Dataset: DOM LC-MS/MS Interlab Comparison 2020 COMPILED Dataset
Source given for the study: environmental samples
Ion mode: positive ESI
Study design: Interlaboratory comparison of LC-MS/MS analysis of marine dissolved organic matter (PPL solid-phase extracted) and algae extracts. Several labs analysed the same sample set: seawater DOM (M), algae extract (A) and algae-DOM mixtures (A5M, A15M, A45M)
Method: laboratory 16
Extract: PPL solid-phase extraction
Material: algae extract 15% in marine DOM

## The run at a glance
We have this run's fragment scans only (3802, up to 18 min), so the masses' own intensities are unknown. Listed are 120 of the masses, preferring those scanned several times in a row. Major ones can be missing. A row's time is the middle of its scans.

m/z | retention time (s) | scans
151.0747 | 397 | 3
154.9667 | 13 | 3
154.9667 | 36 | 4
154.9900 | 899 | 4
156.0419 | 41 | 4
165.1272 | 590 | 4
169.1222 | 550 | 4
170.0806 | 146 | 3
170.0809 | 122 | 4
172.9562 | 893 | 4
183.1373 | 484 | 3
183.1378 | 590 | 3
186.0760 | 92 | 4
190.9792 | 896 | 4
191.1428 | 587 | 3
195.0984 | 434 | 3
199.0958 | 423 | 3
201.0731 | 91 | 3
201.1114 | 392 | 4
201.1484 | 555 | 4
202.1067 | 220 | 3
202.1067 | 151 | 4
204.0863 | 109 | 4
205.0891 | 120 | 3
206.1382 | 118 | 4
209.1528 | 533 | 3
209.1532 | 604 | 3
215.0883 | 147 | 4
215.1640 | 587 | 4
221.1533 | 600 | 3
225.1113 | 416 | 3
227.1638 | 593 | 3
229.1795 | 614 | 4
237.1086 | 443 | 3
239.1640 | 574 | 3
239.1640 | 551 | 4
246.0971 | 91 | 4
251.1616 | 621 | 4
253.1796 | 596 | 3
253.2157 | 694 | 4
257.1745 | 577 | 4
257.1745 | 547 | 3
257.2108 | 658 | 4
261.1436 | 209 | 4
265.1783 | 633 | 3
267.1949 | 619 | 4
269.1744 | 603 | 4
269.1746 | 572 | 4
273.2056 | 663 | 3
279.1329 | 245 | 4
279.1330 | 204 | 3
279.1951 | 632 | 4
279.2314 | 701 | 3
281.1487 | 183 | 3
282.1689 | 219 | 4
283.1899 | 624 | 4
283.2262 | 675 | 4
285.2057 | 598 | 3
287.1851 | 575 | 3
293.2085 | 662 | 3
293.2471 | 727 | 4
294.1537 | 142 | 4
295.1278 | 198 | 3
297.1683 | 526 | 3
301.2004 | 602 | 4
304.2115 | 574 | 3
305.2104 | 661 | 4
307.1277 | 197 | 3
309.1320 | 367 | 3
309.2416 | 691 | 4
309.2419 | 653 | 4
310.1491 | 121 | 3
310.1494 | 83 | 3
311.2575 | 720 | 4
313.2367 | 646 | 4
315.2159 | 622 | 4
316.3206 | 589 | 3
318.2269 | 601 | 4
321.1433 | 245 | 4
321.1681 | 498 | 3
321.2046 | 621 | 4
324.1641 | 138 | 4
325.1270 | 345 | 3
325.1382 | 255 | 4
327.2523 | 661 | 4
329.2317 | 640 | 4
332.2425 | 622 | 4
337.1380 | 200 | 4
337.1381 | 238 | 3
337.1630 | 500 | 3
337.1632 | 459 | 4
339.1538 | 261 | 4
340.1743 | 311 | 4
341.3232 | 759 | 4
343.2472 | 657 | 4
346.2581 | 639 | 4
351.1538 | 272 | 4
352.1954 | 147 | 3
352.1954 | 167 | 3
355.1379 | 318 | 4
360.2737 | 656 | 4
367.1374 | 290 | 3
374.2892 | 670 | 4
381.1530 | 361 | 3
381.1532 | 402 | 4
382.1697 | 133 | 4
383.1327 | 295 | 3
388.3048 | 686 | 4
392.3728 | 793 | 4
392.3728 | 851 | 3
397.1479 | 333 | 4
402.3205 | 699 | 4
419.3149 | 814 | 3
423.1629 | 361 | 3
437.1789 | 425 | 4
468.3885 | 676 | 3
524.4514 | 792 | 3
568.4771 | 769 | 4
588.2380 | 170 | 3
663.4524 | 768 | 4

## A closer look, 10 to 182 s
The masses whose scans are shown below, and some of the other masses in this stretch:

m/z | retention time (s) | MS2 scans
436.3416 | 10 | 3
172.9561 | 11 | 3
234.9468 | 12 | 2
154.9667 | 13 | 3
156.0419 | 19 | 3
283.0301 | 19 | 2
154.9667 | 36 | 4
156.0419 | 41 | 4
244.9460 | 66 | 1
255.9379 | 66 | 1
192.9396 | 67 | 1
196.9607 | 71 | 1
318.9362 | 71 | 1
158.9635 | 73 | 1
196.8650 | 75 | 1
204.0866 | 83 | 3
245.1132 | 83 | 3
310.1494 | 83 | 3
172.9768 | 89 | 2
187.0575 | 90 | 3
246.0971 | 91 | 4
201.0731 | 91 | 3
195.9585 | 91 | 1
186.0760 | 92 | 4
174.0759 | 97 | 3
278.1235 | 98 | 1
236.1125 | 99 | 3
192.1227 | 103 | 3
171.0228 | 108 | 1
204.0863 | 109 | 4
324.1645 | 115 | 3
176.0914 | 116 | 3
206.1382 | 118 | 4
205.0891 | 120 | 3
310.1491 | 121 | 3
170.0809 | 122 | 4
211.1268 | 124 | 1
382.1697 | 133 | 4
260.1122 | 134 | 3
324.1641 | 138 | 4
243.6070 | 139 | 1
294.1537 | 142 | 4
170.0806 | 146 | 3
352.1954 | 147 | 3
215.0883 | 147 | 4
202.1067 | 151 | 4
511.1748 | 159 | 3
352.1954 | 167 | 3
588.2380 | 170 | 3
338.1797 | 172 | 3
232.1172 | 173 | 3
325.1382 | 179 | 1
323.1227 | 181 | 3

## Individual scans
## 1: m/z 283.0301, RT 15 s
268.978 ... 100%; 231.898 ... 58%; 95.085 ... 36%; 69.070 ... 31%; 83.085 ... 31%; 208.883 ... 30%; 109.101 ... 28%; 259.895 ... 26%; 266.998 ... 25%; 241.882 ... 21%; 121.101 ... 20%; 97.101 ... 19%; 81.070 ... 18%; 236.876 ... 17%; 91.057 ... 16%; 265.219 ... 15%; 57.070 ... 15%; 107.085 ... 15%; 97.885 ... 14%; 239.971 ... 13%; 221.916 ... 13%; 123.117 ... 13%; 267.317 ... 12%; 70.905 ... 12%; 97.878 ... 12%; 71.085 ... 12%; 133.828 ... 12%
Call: Low-mass fragments fit 81.070 C6H9+, 71.085 C5H11+, 69.070 C5H9+, 57.070 C4H9+.

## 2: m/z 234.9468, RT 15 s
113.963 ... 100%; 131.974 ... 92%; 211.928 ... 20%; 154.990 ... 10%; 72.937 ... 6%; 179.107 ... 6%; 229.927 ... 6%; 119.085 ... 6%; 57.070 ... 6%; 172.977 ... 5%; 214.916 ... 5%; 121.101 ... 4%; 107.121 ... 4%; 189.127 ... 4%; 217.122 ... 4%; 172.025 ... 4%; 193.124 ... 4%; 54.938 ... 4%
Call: Likely inorganic or metal-containing ion.

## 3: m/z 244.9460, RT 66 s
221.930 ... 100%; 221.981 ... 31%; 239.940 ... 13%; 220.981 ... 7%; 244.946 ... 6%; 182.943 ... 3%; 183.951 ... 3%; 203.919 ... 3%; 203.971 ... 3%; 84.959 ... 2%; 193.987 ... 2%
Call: Likely inorganic or metal-containing ion.

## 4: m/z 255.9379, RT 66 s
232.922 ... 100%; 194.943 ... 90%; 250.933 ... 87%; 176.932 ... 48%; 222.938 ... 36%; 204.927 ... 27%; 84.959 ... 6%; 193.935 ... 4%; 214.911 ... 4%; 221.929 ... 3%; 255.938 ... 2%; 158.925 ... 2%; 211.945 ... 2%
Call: Likely inorganic or metal-containing ion.

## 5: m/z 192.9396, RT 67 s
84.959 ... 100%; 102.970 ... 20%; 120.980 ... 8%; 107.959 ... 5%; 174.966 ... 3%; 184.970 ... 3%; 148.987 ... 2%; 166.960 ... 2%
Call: Likely inorganic or metal-containing ion.

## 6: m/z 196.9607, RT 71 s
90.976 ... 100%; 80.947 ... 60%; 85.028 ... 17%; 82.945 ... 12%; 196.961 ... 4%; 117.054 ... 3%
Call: Likely inorganic or metal-containing ion.

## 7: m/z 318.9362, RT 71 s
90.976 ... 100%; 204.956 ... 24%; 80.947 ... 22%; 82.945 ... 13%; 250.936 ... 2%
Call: Likely inorganic or metal-containing ion.

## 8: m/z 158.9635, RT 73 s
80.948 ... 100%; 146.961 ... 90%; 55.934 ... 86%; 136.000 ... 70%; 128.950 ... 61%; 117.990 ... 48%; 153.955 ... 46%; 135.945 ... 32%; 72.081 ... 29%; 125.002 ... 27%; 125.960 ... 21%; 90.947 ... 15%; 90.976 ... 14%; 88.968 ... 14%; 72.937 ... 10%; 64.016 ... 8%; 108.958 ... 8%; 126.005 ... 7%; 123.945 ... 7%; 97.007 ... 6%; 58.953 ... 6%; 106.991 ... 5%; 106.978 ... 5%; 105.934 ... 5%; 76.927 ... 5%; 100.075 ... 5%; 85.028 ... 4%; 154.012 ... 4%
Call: Likely salt cluster ion. A better scan would help confirm this.

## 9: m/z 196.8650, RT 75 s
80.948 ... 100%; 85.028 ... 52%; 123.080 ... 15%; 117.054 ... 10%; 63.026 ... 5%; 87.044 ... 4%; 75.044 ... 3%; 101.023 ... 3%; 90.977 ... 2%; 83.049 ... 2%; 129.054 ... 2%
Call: No annotation.

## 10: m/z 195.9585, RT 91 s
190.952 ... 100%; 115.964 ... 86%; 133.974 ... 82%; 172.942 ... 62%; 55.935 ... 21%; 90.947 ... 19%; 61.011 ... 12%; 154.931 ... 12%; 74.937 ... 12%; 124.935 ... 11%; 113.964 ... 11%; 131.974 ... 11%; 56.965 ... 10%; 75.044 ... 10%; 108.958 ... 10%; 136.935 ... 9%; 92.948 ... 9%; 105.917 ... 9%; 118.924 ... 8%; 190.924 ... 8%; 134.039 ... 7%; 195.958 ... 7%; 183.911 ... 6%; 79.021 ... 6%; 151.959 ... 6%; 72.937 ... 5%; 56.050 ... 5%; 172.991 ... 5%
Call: Likely inorganic or metal-containing ion.

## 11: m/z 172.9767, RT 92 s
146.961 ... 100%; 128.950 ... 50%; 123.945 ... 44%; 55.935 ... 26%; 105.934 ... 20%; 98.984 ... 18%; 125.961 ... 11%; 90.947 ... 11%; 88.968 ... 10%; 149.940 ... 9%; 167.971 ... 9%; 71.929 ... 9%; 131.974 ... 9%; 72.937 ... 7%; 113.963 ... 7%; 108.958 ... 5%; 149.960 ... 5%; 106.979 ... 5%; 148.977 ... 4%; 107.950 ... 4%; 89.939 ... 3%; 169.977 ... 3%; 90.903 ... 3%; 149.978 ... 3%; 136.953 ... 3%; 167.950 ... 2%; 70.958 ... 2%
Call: Likely inorganic or metal-containing ion.

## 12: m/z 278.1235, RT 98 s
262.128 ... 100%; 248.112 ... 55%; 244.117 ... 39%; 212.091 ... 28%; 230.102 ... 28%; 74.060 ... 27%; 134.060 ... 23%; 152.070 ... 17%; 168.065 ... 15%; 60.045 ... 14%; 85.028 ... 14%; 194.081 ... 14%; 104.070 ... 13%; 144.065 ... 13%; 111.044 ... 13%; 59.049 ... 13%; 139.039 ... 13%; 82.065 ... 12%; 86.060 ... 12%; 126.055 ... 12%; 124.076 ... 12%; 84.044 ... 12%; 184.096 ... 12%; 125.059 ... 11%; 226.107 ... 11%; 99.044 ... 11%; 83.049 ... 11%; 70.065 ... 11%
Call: Best ion formula, uncertain: C11H20NO7+.
Peaks: 59.049 C3H7O+; 60.045 C2H6NO+; 70.065 C4H8N+; 74.060 C3H8NO+; 82.065 C5H8N+; 83.049 C5H7O+; 84.044 C4H6NO+; 85.028 C4H5O2+; 86.060 C4H8NO+; 99.044 C5H7O2+; 104.070 C4H10NO2+; 111.044 C6H7O2+; 124.076 C7H10NO+; 125.059 C7H9O2+; 126.055 C6H8NO2+; 134.060 C8H8NO+; 139.039 C7H7O3+; 144.065 C6H10NO3+; 152.070 C8H10NO2+; 168.065 C8H10NO3+; 184.096 C9H14NO3+; 194.081 C10H12NO3+; 212.091 C10H14NO4+; 230.102 C10H16NO5+; 248.112 C10H18NO6+

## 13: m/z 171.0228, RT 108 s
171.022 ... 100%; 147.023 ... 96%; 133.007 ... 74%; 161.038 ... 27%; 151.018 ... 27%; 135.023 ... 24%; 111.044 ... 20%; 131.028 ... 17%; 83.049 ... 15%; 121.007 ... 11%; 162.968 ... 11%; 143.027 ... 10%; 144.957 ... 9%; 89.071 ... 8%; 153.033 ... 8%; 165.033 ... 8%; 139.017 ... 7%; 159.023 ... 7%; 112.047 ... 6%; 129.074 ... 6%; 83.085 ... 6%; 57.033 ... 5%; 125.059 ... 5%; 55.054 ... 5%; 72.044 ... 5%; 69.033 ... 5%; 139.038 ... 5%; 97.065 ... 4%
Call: Mass differences fit HF to 151.018, CO to 143.027. Low-mass fragments fit 83.049 C5H7O+, 72.044 C3H6NO+, 57.033 C3H5O+, 55.054 C4H7+.

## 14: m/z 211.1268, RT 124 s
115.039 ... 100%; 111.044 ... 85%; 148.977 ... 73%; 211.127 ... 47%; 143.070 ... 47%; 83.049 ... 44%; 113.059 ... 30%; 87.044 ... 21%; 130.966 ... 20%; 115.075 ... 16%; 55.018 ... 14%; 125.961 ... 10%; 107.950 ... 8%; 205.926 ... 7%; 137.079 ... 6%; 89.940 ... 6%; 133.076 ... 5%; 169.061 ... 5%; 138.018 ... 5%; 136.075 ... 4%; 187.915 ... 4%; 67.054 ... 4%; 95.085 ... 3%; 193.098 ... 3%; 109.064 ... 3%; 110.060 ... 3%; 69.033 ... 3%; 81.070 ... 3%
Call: Not annotated.

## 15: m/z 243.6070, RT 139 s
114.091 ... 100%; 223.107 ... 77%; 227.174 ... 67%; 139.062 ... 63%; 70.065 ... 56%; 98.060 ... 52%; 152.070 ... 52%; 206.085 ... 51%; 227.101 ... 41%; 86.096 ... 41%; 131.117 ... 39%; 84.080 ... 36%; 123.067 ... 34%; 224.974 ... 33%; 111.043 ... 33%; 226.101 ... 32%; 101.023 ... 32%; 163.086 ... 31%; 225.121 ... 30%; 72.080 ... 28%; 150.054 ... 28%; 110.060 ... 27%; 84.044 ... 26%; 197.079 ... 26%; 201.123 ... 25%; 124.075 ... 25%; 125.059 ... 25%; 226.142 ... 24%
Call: Not annotated.

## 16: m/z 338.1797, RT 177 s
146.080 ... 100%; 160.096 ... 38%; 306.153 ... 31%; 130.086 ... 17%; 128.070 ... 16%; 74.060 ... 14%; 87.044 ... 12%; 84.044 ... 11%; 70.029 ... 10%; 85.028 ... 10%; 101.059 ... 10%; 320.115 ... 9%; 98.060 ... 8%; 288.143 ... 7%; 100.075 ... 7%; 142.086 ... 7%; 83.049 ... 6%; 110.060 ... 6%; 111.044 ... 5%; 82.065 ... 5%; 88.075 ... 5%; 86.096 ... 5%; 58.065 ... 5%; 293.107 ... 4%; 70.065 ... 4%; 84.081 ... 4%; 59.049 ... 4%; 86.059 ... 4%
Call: C14H28NO8+; most likely C14H27NO8 as [M+H]+. No structure assigned.
Peaks: 58.065 C3H8N+; 59.049 C3H7O+; 70.029 C3H4NO+; 70.065 C4H8N+; 74.060 C3H8NO+; 82.065 C5H8N+; 83.049 C5H7O+; 84.044 C4H6NO+; 84.081 C5H10N+; 85.028 C4H5O2+; 86.096 C5H12N+; 87.044 C4H7O2+; 88.075 C4H10NO+; 98.060 C5H8NO+; 100.075 C5H10NO+; 101.059 C5H9O2+; 110.060 C6H8NO+; 111.044 C6H7O2+; 128.070 C6H10NO2+; 130.086 C6H12NO2+; 142.086 C7H12NO2+; 146.080 C6H12NO3+; 160.096 C7H14NO3+; 288.143 C13H22NO6+; 306.153 C13H24NO7+

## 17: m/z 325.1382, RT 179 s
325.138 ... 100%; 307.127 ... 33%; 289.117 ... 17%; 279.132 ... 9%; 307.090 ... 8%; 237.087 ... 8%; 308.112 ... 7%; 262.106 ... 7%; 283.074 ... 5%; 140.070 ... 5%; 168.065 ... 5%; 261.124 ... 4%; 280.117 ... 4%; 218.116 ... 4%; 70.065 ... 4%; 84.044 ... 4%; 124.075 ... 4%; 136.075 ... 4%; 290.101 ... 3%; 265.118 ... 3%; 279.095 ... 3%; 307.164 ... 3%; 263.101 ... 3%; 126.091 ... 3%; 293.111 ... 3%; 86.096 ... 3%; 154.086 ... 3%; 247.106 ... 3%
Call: Composition C15H21N2O6+; not identified further.
Peaks: 70.065 C4H8N+; 84.044 C4H6NO+; 86.096 C5H12N+; 124.075 C7H10NO+; 126.091 C7H12NO+; 136.075 C8H10NO+; 140.070 C7H10NO2+; 154.086 C8H12NO2+; 168.065 C8H10NO3+; 218.116 C13H16NO2+; 237.087 C11H13N2O4+; 247.106 C13H15N2O3+; 261.124 C14H17N2O3+; 262.106 C14H16NO4+; 263.101 C13H15N2O4+; 265.118 C13H17N2O4+; 279.132 C14H19N2O4+; 280.117 C14H18NO5+; 289.117 C15H17N2O4+; 290.101 C15H16NO5+; 293.111 C14H17N2O5+; 307.127 C15H19N2O5+; 308.112 C15H18NO6+; 325.138 C15H21N2O6+ precursor

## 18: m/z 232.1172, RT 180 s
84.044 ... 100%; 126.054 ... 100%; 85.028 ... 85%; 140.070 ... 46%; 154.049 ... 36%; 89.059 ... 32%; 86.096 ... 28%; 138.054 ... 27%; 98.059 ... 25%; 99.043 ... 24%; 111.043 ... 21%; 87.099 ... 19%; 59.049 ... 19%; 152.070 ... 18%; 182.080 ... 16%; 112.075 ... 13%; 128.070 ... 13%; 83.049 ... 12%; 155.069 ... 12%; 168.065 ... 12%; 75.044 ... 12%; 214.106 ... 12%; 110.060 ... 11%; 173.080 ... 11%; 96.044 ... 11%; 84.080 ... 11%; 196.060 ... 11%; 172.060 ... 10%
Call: Composition C10H18NO5+; not identified further.
Peaks: 59.049 C3H7O+; 75.044 C3H7O2+; 83.049 C5H7O+; 84.044 C4H6NO+; 84.080 C5H10N+; 85.028 C4H5O2+; 86.096 C5H12N+; 89.059 C4H9O2+; 96.044 C5H6NO+; 98.059 C5H8NO+; 99.043 C5H7O2+; 110.060 C6H8NO+; 111.043 C6H7O2+; 112.075 C6H10NO+; 126.054 C6H8NO2+; 128.070 C6H10NO2+; 138.054 C7H8NO2+; 140.070 C7H10NO2+; 152.070 C8H10NO2+; 154.049 C7H8NO3+; 155.069 C8H11O3+; 168.065 C8H10NO3+; 172.060 C7H10NO4+; 173.080 C8H13O4+; 182.080 C9H12NO3+; 214.106 C10H16NO4+

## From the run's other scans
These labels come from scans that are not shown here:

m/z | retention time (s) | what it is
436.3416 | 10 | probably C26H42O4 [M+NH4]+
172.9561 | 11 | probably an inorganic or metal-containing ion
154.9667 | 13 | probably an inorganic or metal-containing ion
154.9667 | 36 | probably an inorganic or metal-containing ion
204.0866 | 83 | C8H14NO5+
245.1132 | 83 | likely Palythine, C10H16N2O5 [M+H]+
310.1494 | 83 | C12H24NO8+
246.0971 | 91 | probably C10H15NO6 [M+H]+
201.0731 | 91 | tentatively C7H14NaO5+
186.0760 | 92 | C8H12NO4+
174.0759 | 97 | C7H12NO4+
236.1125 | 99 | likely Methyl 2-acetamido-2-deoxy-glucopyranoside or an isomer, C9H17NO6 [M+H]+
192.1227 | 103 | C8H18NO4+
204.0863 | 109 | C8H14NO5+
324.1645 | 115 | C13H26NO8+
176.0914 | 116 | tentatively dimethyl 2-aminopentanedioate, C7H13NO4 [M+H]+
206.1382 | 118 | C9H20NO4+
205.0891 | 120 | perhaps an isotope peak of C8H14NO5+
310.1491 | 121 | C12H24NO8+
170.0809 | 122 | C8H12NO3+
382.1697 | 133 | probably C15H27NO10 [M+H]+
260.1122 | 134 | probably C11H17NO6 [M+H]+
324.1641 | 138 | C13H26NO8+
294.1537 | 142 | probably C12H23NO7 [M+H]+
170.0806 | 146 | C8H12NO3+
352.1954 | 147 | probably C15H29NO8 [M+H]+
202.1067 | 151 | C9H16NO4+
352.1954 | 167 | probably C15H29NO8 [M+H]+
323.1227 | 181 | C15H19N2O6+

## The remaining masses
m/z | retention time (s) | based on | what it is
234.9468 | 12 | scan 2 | probably an inorganic or metal-containing ion
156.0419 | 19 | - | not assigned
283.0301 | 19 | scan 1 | not assigned
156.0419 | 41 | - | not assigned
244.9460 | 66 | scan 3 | probably an inorganic or metal-containing ion
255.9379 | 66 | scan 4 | probably an inorganic or metal-containing ion
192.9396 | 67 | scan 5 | probably an inorganic or metal-containing ion
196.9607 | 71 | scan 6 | probably an inorganic or metal-containing ion
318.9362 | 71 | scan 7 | probably an inorganic or metal-containing ion
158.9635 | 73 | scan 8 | probably a salt cluster ion
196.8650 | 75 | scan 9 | not assigned
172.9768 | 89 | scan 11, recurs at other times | probably an inorganic or metal-containing ion (perhaps background, or a peak's tail)
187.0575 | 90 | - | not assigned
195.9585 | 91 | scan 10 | probably an inorganic or metal-containing ion
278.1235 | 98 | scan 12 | tentatively C11H20NO7+
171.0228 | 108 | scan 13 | not assigned
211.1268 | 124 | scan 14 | not assigned
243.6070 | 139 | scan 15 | not assigned
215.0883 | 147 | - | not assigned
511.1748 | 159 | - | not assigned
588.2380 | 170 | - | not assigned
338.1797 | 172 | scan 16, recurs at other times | probably C14H27NO8 [M+H]+ (perhaps background, or a peak's tail)
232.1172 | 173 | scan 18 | C10H18NO5+
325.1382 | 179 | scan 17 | C15H21N2O6+